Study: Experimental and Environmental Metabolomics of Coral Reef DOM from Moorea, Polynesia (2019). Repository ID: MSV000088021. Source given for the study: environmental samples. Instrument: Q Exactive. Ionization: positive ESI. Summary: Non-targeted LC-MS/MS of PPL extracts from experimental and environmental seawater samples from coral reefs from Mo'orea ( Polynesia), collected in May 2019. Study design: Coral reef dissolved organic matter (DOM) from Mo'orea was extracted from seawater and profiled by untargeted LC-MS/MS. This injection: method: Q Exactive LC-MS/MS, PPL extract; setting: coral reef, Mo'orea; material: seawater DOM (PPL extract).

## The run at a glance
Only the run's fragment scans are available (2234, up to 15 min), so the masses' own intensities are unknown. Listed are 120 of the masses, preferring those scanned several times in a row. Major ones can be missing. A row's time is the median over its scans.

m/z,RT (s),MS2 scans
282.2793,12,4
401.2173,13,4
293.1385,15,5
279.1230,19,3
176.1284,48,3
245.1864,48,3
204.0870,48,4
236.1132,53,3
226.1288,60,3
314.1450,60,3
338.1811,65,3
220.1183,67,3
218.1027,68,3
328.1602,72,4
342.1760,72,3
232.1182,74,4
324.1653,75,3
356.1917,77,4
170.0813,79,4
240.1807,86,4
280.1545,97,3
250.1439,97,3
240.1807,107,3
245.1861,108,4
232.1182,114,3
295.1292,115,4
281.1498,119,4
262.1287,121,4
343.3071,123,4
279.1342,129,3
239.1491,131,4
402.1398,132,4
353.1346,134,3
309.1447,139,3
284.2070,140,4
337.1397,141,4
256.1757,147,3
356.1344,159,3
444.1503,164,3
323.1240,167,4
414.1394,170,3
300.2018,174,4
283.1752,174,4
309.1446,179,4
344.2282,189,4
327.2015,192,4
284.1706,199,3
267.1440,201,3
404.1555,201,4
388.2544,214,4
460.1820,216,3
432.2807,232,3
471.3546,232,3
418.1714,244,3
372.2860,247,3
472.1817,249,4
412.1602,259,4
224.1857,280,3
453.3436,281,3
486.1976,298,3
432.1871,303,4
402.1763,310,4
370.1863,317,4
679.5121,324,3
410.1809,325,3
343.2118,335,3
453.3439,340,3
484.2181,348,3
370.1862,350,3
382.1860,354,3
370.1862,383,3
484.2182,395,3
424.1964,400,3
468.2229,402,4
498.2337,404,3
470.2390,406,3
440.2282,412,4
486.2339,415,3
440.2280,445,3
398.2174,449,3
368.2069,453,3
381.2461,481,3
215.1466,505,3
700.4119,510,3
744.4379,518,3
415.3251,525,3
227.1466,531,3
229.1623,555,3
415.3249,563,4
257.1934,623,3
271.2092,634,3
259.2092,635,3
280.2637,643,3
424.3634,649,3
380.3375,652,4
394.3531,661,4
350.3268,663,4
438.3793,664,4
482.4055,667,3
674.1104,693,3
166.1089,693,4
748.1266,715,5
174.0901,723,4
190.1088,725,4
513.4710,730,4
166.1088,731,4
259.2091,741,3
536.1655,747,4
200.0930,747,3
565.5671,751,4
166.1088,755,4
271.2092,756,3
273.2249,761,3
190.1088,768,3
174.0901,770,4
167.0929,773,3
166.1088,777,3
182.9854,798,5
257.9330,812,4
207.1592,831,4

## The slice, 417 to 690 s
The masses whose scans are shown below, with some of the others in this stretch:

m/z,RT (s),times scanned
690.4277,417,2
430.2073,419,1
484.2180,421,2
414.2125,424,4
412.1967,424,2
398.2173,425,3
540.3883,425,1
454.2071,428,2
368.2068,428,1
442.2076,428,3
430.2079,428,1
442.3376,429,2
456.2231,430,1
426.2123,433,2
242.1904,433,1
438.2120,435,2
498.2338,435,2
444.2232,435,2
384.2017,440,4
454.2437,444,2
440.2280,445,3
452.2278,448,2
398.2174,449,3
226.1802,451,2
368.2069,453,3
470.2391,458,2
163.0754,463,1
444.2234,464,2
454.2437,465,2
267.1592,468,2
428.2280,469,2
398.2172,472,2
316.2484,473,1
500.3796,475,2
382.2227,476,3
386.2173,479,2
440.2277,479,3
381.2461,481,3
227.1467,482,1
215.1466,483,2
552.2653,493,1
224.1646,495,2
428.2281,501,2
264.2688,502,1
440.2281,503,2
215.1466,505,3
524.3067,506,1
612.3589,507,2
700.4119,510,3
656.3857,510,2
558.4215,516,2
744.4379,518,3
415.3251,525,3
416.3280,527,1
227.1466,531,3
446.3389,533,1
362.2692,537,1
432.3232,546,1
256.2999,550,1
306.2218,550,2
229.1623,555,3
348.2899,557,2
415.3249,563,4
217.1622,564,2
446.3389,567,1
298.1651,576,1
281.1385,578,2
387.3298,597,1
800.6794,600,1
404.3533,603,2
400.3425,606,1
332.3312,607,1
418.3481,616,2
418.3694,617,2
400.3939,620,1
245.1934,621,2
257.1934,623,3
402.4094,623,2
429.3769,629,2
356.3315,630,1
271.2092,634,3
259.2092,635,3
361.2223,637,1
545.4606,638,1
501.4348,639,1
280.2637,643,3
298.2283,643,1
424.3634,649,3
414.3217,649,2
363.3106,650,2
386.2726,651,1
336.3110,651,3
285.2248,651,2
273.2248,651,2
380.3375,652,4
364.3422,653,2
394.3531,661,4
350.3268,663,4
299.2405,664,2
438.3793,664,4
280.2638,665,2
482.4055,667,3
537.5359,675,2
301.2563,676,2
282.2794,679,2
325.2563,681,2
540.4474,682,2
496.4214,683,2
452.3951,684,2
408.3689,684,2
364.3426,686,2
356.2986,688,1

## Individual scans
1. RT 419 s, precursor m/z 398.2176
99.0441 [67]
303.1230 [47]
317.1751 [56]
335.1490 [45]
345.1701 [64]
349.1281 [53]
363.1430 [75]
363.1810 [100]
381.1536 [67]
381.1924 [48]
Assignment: Composition C20H32NO7+; not identified further.
Peak assignments:
99.0441 C5H7O2+
303.1230 C17H19O5+
317.1751 C19H25O4+
335.1490 C18H23O6+
345.1701 C20H25O5+ (2 H2O + NH3 lost)
363.1810 C20H27O6+ (H2O + NH3 lost)

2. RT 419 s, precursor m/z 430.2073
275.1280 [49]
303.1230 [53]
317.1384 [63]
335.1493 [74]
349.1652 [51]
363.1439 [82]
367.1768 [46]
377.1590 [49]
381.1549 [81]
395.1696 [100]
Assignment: Ion C20H32NO9+, likely [M+NH4]+ of C20H28O9; structure open.
Peak assignments:
303.1230 C17H19O5+
317.1384 C18H21O5+
335.1493 C18H23O6+
349.1652 C19H25O6+
363.1439 C19H23O7+
377.1590 C20H25O7+ (2 H2O + NH3 lost)
381.1549 C19H25O8+
395.1696 C20H27O8+ (H2O + NH3 lost)

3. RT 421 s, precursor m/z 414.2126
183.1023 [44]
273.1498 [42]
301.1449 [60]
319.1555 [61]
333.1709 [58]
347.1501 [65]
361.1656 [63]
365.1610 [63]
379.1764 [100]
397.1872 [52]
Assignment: Ion C20H32NO8+, likely [M+NH4]+ of C20H28O8; structure open.
Peak assignments:
183.1023 C10H15O3+
333.1709 C19H25O5+
347.1501 C19H23O6+
361.1656 C20H25O6+ (2 H2O + NH3 lost)
379.1764 C20H27O7+ (H2O + NH3 lost)
397.1872 C20H29O8+ (NH3 lost)

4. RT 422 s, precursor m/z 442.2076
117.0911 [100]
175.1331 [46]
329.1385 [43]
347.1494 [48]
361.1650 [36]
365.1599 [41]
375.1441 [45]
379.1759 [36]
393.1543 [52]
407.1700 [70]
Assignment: Ion C21H32NO9+, likely [M+NH4]+ of C21H28O9; structure open.
Peak assignments:
117.0911 C6H13O2+
175.1331 C9H19O3+
329.1385 C19H21O5+
347.1494 C19H23O6+
361.1650 C20H25O6+
365.1599 C19H25O7+ (C2H7NO2 lost)
375.1441 C20H23O7+
379.1759 C20H27O7+ (CH5NO2 lost)
393.1543 C20H25O8+
407.1700 C21H27O8+ (H2O + NH3 lost)

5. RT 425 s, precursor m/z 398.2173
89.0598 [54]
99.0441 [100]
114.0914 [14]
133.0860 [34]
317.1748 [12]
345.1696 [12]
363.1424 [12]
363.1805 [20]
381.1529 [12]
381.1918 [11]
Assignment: Ion C20H32NO7+, likely [M+NH4]+ of C20H28O7; structure open.
Peak assignments:
89.0598 C4H9O2+
99.0441 C5H7O2+
133.0860 C6H13O3+
317.1748 C19H25O4+
345.1696 C20H25O5+ (2 H2O + NH3 lost)
363.1805 C20H27O6+ (H2O + NH3 lost)
381.1918 C20H29O7+ (NH3 lost)

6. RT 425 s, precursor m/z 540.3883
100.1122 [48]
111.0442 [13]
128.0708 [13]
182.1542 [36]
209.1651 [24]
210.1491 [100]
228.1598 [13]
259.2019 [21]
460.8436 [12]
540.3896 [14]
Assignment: Small ions: 128.0708 C6H10NO2+, 111.0442 C6H7O2+, 100.1122 C6H14N+. Formula: undetermined. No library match.

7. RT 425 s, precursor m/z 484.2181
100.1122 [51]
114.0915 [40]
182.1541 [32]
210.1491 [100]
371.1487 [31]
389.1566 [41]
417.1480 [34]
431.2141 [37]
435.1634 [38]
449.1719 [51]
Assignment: Composition C23H34NO10+; not identified further.
Peak assignments:
182.1541 C11H20NO+
210.1491 C12H20NO2+
371.1487 C21H23O6+
431.2141 C20H33NO9+•

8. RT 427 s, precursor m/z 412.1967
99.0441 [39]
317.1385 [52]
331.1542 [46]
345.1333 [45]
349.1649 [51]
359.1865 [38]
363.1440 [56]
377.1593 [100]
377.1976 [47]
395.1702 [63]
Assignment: Ion C20H30NO8+, likely [M+NH4]+ of C20H26O8; structure open.
Peak assignments:
99.0441 C5H7O2+
317.1385 C18H21O5+
331.1542 C19H23O5+
345.1333 C19H21O6+
349.1649 C19H25O6+ (CH5NO2 lost)
363.1440 C19H23O7+
377.1593 C20H25O7+ (H2O + NH3 lost)
395.1702 C20H27O8+ (NH3 lost)

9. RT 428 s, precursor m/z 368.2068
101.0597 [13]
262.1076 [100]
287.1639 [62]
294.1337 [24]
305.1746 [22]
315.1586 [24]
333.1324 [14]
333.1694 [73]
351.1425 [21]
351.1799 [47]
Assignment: Composition C19H30NO6+; not identified further.
Peak assignments:
101.0597 C5H9O2+
287.1639 C18H23O3+
294.1337 C15H20NO5+ (C4H10O lost)
305.1746 C18H25O4+ (CH5NO2 lost)
315.1586 C19H23O4+ (2 H2O + NH3 lost)
333.1694 C19H25O5+ (H2O + NH3 lost)
351.1799 C19H27O6+ (NH3 lost)

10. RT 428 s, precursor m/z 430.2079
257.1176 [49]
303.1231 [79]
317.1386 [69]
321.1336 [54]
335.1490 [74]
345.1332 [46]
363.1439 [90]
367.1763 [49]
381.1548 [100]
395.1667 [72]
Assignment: Ion C20H32NO9+, likely [M+NH4]+ of C20H28O9; structure open.
Peak assignments:
303.1231 C17H19O5+
317.1386 C18H21O5+
321.1336 C17H21O6+
335.1490 C18H23O6+
345.1332 C19H21O6+
363.1439 C19H23O7+
367.1763 C19H27O7+ (CH5NO2 lost)
381.1548 C19H25O8+

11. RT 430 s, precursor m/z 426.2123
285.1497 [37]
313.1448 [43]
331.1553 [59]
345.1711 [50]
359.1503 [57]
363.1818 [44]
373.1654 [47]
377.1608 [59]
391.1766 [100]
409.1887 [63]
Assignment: Ion C21H32NO8+, likely [M+NH4]+ of C21H28O8; structure open.
Peak assignments:
285.1497 C18H21O3+
359.1503 C20H23O6+
373.1654 C21H25O6+ (2 H2O + NH3 lost)
377.1608 C20H25O7+
391.1766 C21H27O7+ (H2O + NH3 lost)

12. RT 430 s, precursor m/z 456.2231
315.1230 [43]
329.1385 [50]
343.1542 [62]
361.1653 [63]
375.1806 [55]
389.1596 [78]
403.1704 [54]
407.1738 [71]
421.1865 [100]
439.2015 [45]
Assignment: Ion C22H34NO9+, likely [M+NH4]+ of C22H30O9; structure open.
Peak assignments:
329.1385 C19H21O5+
343.1542 C20H23O5+
361.1653 C20H25O6+
375.1806 C21H27O6+
389.1596 C21H25O7+
421.1865 C22H29O8+ (H2O + NH3 lost)

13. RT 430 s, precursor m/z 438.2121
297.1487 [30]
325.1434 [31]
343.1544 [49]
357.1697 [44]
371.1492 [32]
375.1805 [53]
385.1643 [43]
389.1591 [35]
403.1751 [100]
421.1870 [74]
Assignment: Ion C22H32NO8+, likely [M+NH4]+ of C22H28O8; structure open.
Peak assignments:
297.1487 C19H21O3+
325.1434 C20H21O4+
343.1544 C20H23O5+
357.1697 C21H25O5+
371.1492 C21H23O6+
375.1805 C21H27O6+ (CH5NO2 lost)
385.1643 C22H25O6+ (2 H2O + NH3 lost)
389.1591 C21H25O7+
403.1751 C22H27O7+ (H2O + NH3 lost)
421.1870 C22H29O8+ (NH3 lost)

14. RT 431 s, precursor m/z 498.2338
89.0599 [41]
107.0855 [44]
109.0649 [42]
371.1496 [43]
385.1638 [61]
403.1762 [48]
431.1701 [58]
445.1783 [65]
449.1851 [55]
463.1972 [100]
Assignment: Ion C24H36NO10+, likely [M+NH4]+ of C24H32O10; structure open.
Peak assignments:
89.0599 C4H9O2+
107.0855 C8H11+
109.0649 C7H9O+
371.1496 C21H23O6+
385.1638 C22H25O6+
403.1762 C22H27O7+
431.1701 C23H27O8+
463.1972 C24H31O9+ (H2O + NH3 lost)

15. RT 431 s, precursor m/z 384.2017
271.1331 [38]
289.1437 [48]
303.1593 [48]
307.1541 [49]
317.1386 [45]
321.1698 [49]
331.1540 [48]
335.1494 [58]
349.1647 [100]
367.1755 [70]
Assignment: Ion C19H30NO7+, likely [M+NH4]+ of C19H26O7; structure open.
Peak assignments:
271.1331 C17H19O3+
289.1437 C17H21O4+
303.1593 C18H23O4+
307.1541 C17H23O5+ (C2H7NO2 lost)
317.1386 C18H21O5+
321.1698 C18H25O5+ (CH5NO2 lost)
331.1540 C19H23O5+ (2 H2O + NH3 lost)
335.1494 C18H23O6+
349.1647 C19H25O6+ (H2O + NH3 lost)
367.1755 C19H27O7+ (NH3 lost)

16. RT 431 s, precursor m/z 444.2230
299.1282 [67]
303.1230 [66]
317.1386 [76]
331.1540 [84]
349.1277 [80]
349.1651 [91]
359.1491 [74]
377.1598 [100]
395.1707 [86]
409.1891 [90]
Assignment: Ion C21H34NO9+, likely [M+NH4]+ of C21H30O9; structure open.
Peak assignments:
299.1282 C18H19O4+
317.1386 C18H21O5+
331.1540 C19H23O5+
349.1277 C18H21O7+
349.1651 C19H25O6+
359.1491 C20H23O6+
377.1598 C20H25O7+
395.1707 C20H27O8+

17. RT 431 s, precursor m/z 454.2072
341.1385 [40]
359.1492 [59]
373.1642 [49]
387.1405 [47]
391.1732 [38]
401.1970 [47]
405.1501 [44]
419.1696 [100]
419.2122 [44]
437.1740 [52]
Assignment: Composition C22H32NO9+; not identified further.
Peak assignments:
341.1385 C20H21O5+
359.1492 C20H23O6+
373.1642 C21H25O6+
419.1696 C22H27O8+ (H2O + NH3 lost)

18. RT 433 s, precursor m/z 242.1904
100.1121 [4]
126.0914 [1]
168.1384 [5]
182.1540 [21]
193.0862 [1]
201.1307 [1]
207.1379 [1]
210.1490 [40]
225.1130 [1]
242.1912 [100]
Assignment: Formula: undetermined. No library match.

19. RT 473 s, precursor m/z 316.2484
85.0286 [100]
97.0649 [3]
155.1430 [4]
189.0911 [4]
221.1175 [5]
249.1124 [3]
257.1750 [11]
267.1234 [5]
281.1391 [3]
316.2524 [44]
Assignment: Lipid: CAR 10:0 (C17H33NO4, [M+H]+). Branching and the place of the chain on the backbone are not determined.
Peak assignments:
85.0286 C4H5O2+
155.1430 C10H19O+
257.1750 C14H25O4+ (C3H9N lost)

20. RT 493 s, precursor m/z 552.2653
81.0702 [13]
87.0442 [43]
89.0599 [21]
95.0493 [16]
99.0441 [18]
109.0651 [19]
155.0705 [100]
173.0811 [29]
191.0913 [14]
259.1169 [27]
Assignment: Ion C24H42NO13+, likely [M+NH4]+ of C24H38O13; structure open.
Chance of each structure for C24H38O13 [M+NH4]+:
CC(O)CC(=O)OC(C)CC(=O)OC(C)CC(=O)OC(C)CC(=O)OC(C)CC(=O)OC(C)CC(=O)O 50%
none of these 50%
Peak assignments:
81.0702 C6H9+
87.0442 C4H7O2+
89.0599 C4H9O2+
95.0493 C6H7O+
99.0441 C5H7O2+
109.0651 C7H9O+
155.0705 C8H11O3+
173.0811 C8H13O4+
191.0913 C8H15O5+

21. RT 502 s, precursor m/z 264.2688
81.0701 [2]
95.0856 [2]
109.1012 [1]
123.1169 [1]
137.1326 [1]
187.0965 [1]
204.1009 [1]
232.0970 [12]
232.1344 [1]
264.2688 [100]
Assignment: Best ion formula, uncertain: C18H34N+.

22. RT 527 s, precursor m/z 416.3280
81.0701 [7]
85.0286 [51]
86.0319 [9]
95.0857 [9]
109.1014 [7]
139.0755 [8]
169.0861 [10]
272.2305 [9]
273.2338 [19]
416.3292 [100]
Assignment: Small ions: 169.0861 C9H13O3+, 139.0755 C8H11O2+, 109.1014 C8H13+, 95.0857 C7H11+, 85.0286 C4H5O2+, 81.0701 C6H9+. Formula: undetermined. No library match.

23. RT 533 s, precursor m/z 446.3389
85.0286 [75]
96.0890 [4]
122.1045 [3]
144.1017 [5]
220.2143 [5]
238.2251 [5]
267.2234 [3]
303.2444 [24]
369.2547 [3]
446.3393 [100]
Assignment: Small ions: 144.1017 C7H14NO2+, 85.0286 C4H5O2+. Candidate ion formulas, none certain: C24H49NO4P+ 0.19. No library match.

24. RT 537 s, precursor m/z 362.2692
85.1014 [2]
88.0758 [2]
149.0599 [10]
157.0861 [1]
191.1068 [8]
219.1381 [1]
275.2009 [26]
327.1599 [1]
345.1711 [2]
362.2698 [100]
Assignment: Composition C22H36NO3+; not identified further.
Peak assignments:
85.1014 C6H13+
88.0758 C4H10NO+
149.0599 C9H9O2+
157.0861 C8H13O3+
191.1068 C12H15O2+
219.1381 C14H19O2+
275.2009 C18H27O2+ (C4H9NO lost)
362.2698 C22H36NO3+ (precursor)

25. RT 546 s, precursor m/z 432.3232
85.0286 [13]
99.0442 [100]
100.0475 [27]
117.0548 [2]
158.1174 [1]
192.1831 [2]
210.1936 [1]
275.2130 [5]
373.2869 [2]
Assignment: Small ions: 99.0442 C5H7O2+, 85.0286 C4H5O2+. Candidate ion formulas, none certain: C23H47NO4P+ 0.11. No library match.

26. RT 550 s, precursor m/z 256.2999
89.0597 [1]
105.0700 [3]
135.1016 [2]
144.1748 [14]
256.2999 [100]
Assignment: Composition C17H38N+; not identified further.
Peak assignments:
144.1748 C9H22N+
256.2999 C17H38N+ (precursor)

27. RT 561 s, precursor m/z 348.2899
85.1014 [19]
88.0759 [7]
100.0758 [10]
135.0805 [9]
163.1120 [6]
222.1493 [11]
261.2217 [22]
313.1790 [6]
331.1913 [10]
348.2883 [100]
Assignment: Composition C22H38NO2+; not identified further. Class: Benzene and substituted derivatives.
Peak assignments:
85.1014 C6H13+
88.0759 C4H10NO+
100.0758 C5H10NO+
135.0805 C9H11O+
163.1120 C11H15O+
222.1493 C13H20NO2+
261.2217 C18H29O+ (C4H9NO lost)
348.2883 C22H38NO2+ (precursor)

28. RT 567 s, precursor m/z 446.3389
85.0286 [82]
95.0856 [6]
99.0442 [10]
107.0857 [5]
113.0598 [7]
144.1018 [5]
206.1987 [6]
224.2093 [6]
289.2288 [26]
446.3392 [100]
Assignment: Small ions: 144.1018 C7H14NO2+, 113.0598 C6H9O2+, 107.0857 C8H11+, 99.0442 C5H7O2+, 95.0856 C7H11+, 85.0286 C4H5O2+. Candidate ion formulas, none certain: C24H49NO4P+ 0.12. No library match.

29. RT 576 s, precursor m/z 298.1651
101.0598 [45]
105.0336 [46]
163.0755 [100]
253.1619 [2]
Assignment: Ion C15H24NO5+, likely [M+NH4]+ of C15H20O5; structure open. Class: Benzene and substituted derivatives.
Peak assignments:
101.0598 C5H9O2+
105.0336 C7H5O+
163.0755 C10H11O2+

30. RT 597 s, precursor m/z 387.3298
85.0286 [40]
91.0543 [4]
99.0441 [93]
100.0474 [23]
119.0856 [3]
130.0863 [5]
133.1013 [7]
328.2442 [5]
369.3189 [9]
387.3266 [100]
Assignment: Best ion formula, uncertain: C22H44NO4+. What was isolated is the M+1 isotope of that ion.

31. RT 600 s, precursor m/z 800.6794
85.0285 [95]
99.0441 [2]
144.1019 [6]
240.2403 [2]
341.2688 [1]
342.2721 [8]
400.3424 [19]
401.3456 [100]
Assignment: Small ions: 144.1019 C7H14NO2+, 85.0285 C4H5O2+. Formula: undetermined. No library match.

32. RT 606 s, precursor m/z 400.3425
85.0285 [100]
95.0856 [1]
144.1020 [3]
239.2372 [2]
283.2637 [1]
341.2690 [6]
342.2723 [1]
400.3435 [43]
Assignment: Composition C23H46NO4+; not identified further. Class: Fatty Acyls.
Peak assignments:
85.0285 C4H5O2+
341.2690 C20H37O4+ (C3H9N lost)
400.3435 C23H46NO4+ (precursor)

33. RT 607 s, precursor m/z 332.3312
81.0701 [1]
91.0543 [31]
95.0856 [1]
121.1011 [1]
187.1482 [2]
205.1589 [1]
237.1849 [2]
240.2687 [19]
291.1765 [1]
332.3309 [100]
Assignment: Composition C23H42N+; not identified further.
Peak assignments:
91.0543 C7H7+
240.2687 C16H34N+ (C7H8 lost)
332.3309 C23H42N+ (precursor)

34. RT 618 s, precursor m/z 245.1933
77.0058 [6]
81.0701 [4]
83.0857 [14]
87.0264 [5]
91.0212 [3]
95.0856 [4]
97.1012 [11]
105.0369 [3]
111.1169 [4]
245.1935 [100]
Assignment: Ion C14H29OS+, likely [M+H]+ of C14H28OS; structure open.
Peak assignments:
77.0058 C2H5OS+
81.0701 C6H9+
83.0857 C6H11+
87.0264 C4H7S+
91.0212 C3H7OS+
95.0856 C7H11+
97.1012 C7H13+
105.0369 C4H9OS+
111.1169 C8H15+
245.1935 C14H29OS+ (precursor)

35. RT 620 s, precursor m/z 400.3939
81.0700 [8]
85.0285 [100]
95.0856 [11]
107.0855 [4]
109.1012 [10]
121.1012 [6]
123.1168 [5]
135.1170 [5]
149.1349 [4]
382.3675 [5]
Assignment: Small ions: 135.1170 C10H15+, 123.1168 C9H15+, 121.1012 C9H13+, 109.1012 C8H13+, 95.0856 C7H11+, 85.0285 C4H5O2+, 81.0700 C6H9+. Formula: undetermined. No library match.

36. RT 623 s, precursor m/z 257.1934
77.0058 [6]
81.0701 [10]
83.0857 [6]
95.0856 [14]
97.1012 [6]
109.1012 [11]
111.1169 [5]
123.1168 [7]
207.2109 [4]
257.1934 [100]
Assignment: Composition C15H29OS+; not identified further.
Peak assignments:
77.0058 C2H5OS+
81.0701 C6H9+
83.0857 C6H11+
95.0856 C7H11+
97.1012 C7H13+
109.1012 C8H13+
111.1169 C8H15+
123.1168 C9H15+
207.2109 C15H27+ (H2OS lost)
257.1934 C15H29OS+ (precursor)

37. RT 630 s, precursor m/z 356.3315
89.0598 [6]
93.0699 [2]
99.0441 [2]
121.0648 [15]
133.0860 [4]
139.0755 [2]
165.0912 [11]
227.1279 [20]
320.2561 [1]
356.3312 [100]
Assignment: Small ions: 139.0755 C8H11O2+, 133.0860 C6H13O3+, 121.0648 C8H9O+, 99.0441 C5H7O2+, 93.0699 C7H9+, 89.0598 C4H9O2+. Formula: undetermined. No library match.

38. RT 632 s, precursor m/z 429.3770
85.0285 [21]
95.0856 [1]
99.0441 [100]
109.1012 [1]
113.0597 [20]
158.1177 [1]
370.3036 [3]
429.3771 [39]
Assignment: Small ions: 113.0597 C6H9O2+, 99.0441 C5H7O2+, 85.0285 C4H5O2+. Candidate ion formulas, none certain: C26H53O2S+ 0.38. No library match.

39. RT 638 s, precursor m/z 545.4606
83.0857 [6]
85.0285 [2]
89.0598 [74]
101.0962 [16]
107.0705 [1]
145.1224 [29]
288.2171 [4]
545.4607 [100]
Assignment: Small ions: 145.1224 C8H17O2+, 101.0962 C6H13O+, 89.0598 C4H9O2+, 83.0857 C6H11+. Candidate ion formulas, none certain: C32H65O4S+ 0.26. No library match.

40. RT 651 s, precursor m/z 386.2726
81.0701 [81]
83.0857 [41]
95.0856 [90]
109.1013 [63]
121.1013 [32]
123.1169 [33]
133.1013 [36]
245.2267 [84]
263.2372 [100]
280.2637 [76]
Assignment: Best formula C21H39NO3S as [M+H]+; not identified further.
Peak assignments:
81.0701 C6H9+
83.0857 C6H11+
95.0856 C7H11+
109.1013 C8H13+
121.1013 C9H13+
123.1169 C9H15+
133.1013 C10H13+
245.2267 C18H29+
263.2372 C18H31O+
280.2637 C18H34NO+

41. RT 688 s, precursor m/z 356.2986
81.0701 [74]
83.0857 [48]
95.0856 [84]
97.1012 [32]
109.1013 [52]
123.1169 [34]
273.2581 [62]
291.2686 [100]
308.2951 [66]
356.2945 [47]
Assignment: Formula only (level 4): C21H41NOS, [M+H]+.
Peak assignments:
81.0701 C6H9+
83.0857 C6H11+
95.0856 C7H11+
97.1012 C7H13+
109.1013 C8H13+
123.1169 C9H15+
273.2581 C20H33+
291.2686 C20H35O+
308.2951 C20H38NO+ (CH4S lost)
356.2945 C21H42NOS+ (precursor)

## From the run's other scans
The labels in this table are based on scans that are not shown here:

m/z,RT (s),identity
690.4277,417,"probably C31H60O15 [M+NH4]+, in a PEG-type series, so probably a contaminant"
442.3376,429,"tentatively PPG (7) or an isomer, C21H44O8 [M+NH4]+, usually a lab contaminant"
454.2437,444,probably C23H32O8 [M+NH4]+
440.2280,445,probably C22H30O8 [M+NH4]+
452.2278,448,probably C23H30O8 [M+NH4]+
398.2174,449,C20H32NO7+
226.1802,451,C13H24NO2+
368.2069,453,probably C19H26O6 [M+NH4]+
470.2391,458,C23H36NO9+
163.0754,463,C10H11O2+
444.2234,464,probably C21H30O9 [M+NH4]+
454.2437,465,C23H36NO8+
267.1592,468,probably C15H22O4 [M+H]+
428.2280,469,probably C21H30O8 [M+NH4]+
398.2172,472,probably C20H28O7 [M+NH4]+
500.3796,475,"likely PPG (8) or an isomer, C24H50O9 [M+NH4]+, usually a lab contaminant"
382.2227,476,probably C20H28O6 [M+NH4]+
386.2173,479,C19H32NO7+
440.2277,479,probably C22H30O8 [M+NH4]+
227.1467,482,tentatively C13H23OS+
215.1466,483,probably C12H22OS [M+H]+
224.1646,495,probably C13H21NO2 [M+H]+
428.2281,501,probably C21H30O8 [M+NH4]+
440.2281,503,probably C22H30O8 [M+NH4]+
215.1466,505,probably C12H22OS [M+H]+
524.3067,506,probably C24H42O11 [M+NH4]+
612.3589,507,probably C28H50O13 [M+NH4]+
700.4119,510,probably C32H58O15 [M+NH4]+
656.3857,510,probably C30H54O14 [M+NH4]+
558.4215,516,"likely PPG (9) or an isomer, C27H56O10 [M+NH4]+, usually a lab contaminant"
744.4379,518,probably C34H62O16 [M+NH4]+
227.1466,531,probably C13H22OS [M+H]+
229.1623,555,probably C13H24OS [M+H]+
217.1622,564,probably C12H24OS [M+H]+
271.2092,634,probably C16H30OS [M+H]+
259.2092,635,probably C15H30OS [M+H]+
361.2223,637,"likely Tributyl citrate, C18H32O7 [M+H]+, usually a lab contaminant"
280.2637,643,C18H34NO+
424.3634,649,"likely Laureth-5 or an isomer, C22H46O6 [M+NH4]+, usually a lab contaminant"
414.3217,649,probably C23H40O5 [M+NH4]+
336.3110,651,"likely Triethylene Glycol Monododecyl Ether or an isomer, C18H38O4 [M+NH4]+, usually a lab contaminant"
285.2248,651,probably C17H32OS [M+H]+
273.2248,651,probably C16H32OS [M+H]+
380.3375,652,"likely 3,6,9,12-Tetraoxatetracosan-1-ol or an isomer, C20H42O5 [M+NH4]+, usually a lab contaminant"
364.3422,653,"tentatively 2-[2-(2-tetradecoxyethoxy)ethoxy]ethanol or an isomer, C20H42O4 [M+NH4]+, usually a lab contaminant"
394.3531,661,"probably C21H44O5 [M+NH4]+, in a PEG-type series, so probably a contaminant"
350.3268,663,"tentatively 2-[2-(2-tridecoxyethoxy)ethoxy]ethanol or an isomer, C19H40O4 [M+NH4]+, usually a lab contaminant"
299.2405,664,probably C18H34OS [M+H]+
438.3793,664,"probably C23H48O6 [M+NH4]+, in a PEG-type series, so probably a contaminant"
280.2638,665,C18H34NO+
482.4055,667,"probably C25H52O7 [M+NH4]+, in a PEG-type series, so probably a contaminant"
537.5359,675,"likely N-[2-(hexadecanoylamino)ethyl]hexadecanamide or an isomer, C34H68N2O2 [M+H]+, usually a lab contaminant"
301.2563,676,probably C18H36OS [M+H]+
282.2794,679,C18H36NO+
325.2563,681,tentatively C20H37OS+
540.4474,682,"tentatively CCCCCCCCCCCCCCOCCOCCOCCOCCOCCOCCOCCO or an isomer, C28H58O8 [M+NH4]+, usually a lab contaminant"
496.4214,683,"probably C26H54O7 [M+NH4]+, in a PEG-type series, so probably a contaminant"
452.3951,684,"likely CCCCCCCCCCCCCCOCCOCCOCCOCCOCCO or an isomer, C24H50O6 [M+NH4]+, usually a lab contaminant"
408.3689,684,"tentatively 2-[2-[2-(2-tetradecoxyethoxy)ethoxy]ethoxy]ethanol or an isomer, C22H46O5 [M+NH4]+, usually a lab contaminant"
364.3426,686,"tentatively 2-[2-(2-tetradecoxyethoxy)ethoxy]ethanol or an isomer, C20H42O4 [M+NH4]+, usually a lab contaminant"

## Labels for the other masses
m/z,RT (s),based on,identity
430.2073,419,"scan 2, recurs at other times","probably C20H28O9 [M+NH4]+ (perhaps background, or a peak's tail)"
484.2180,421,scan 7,C23H34NO10+
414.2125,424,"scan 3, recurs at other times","probably C20H28O8 [M+NH4]+ (perhaps background, or a peak's tail)"
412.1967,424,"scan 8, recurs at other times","probably C20H26O8 [M+NH4]+ (perhaps background, or a peak's tail)"
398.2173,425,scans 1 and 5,probably C20H28O7 [M+NH4]+
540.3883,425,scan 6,no label
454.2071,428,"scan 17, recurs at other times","C22H32NO9+ (perhaps background, or a peak's tail)"
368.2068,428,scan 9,C19H30NO6+
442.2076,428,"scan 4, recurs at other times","probably C21H28O9 [M+NH4]+ (perhaps background, or a peak's tail)"
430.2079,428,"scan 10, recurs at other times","probably C20H28O9 [M+NH4]+ (perhaps background, or a peak's tail)"
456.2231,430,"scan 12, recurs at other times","probably C22H30O9 [M+NH4]+ (perhaps background, or a peak's tail)"
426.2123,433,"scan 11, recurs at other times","probably C21H28O8 [M+NH4]+ (perhaps background, or a peak's tail)"
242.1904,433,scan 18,no label
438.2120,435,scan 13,probably C22H28O8 [M+NH4]+
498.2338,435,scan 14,probably C24H32O10 [M+NH4]+
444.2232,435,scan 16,probably C21H30O9 [M+NH4]+
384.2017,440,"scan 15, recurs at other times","probably C19H26O7 [M+NH4]+ (perhaps background, or a peak's tail)"
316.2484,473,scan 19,"CAR 10:0, C17H33NO4 [M+H]+"
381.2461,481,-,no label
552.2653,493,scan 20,probably C24H38O13 [M+NH4]+
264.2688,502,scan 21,tentatively C18H34N+
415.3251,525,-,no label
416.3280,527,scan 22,no label
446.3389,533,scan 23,no label
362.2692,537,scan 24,C22H36NO3+
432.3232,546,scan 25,no label
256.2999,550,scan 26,C17H38N+
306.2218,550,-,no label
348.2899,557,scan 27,C22H38NO2+
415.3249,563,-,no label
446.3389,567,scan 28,no label
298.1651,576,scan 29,probably C15H20O5 [M+NH4]+
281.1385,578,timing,probably [M+H]+ of the molecule that gives 298.1651 (C15H20O5)
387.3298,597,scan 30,perhaps an isotope peak of C22H44NO4+
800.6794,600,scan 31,no label
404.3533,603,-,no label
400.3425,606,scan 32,C23H46NO4+
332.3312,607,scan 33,C23H42N+
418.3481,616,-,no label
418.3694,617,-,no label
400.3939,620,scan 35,no label
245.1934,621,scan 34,probably C14H28OS [M+H]+
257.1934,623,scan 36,C15H29OS+
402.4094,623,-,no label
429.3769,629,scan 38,no label
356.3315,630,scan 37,no label
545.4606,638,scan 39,no label
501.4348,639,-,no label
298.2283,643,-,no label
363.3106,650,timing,"probably [M+H]+ of the molecule that gives 380.3375 (likely 3,6,9,12-Tetraoxatetracosan-1-ol or an isomer), usually a lab contaminant"
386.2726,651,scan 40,probably C21H39NO3S [M+H]+
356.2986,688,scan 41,probably C21H41NOS [M+H]+

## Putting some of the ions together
- At 576 s, 2 masses probably come from one molecule, C15H20O5: 298.1651 [M+NH4]+ and 281.1385 [M+H]+.
- At 652 s, 2 masses probably come from one molecule, likely 3,6,9,12-Tetraoxatetracosan-1-ol or an isomer (C20H42O5), usually a lab contaminant: 380.3375 [M+NH4]+ and 363.3106 [M+H]+.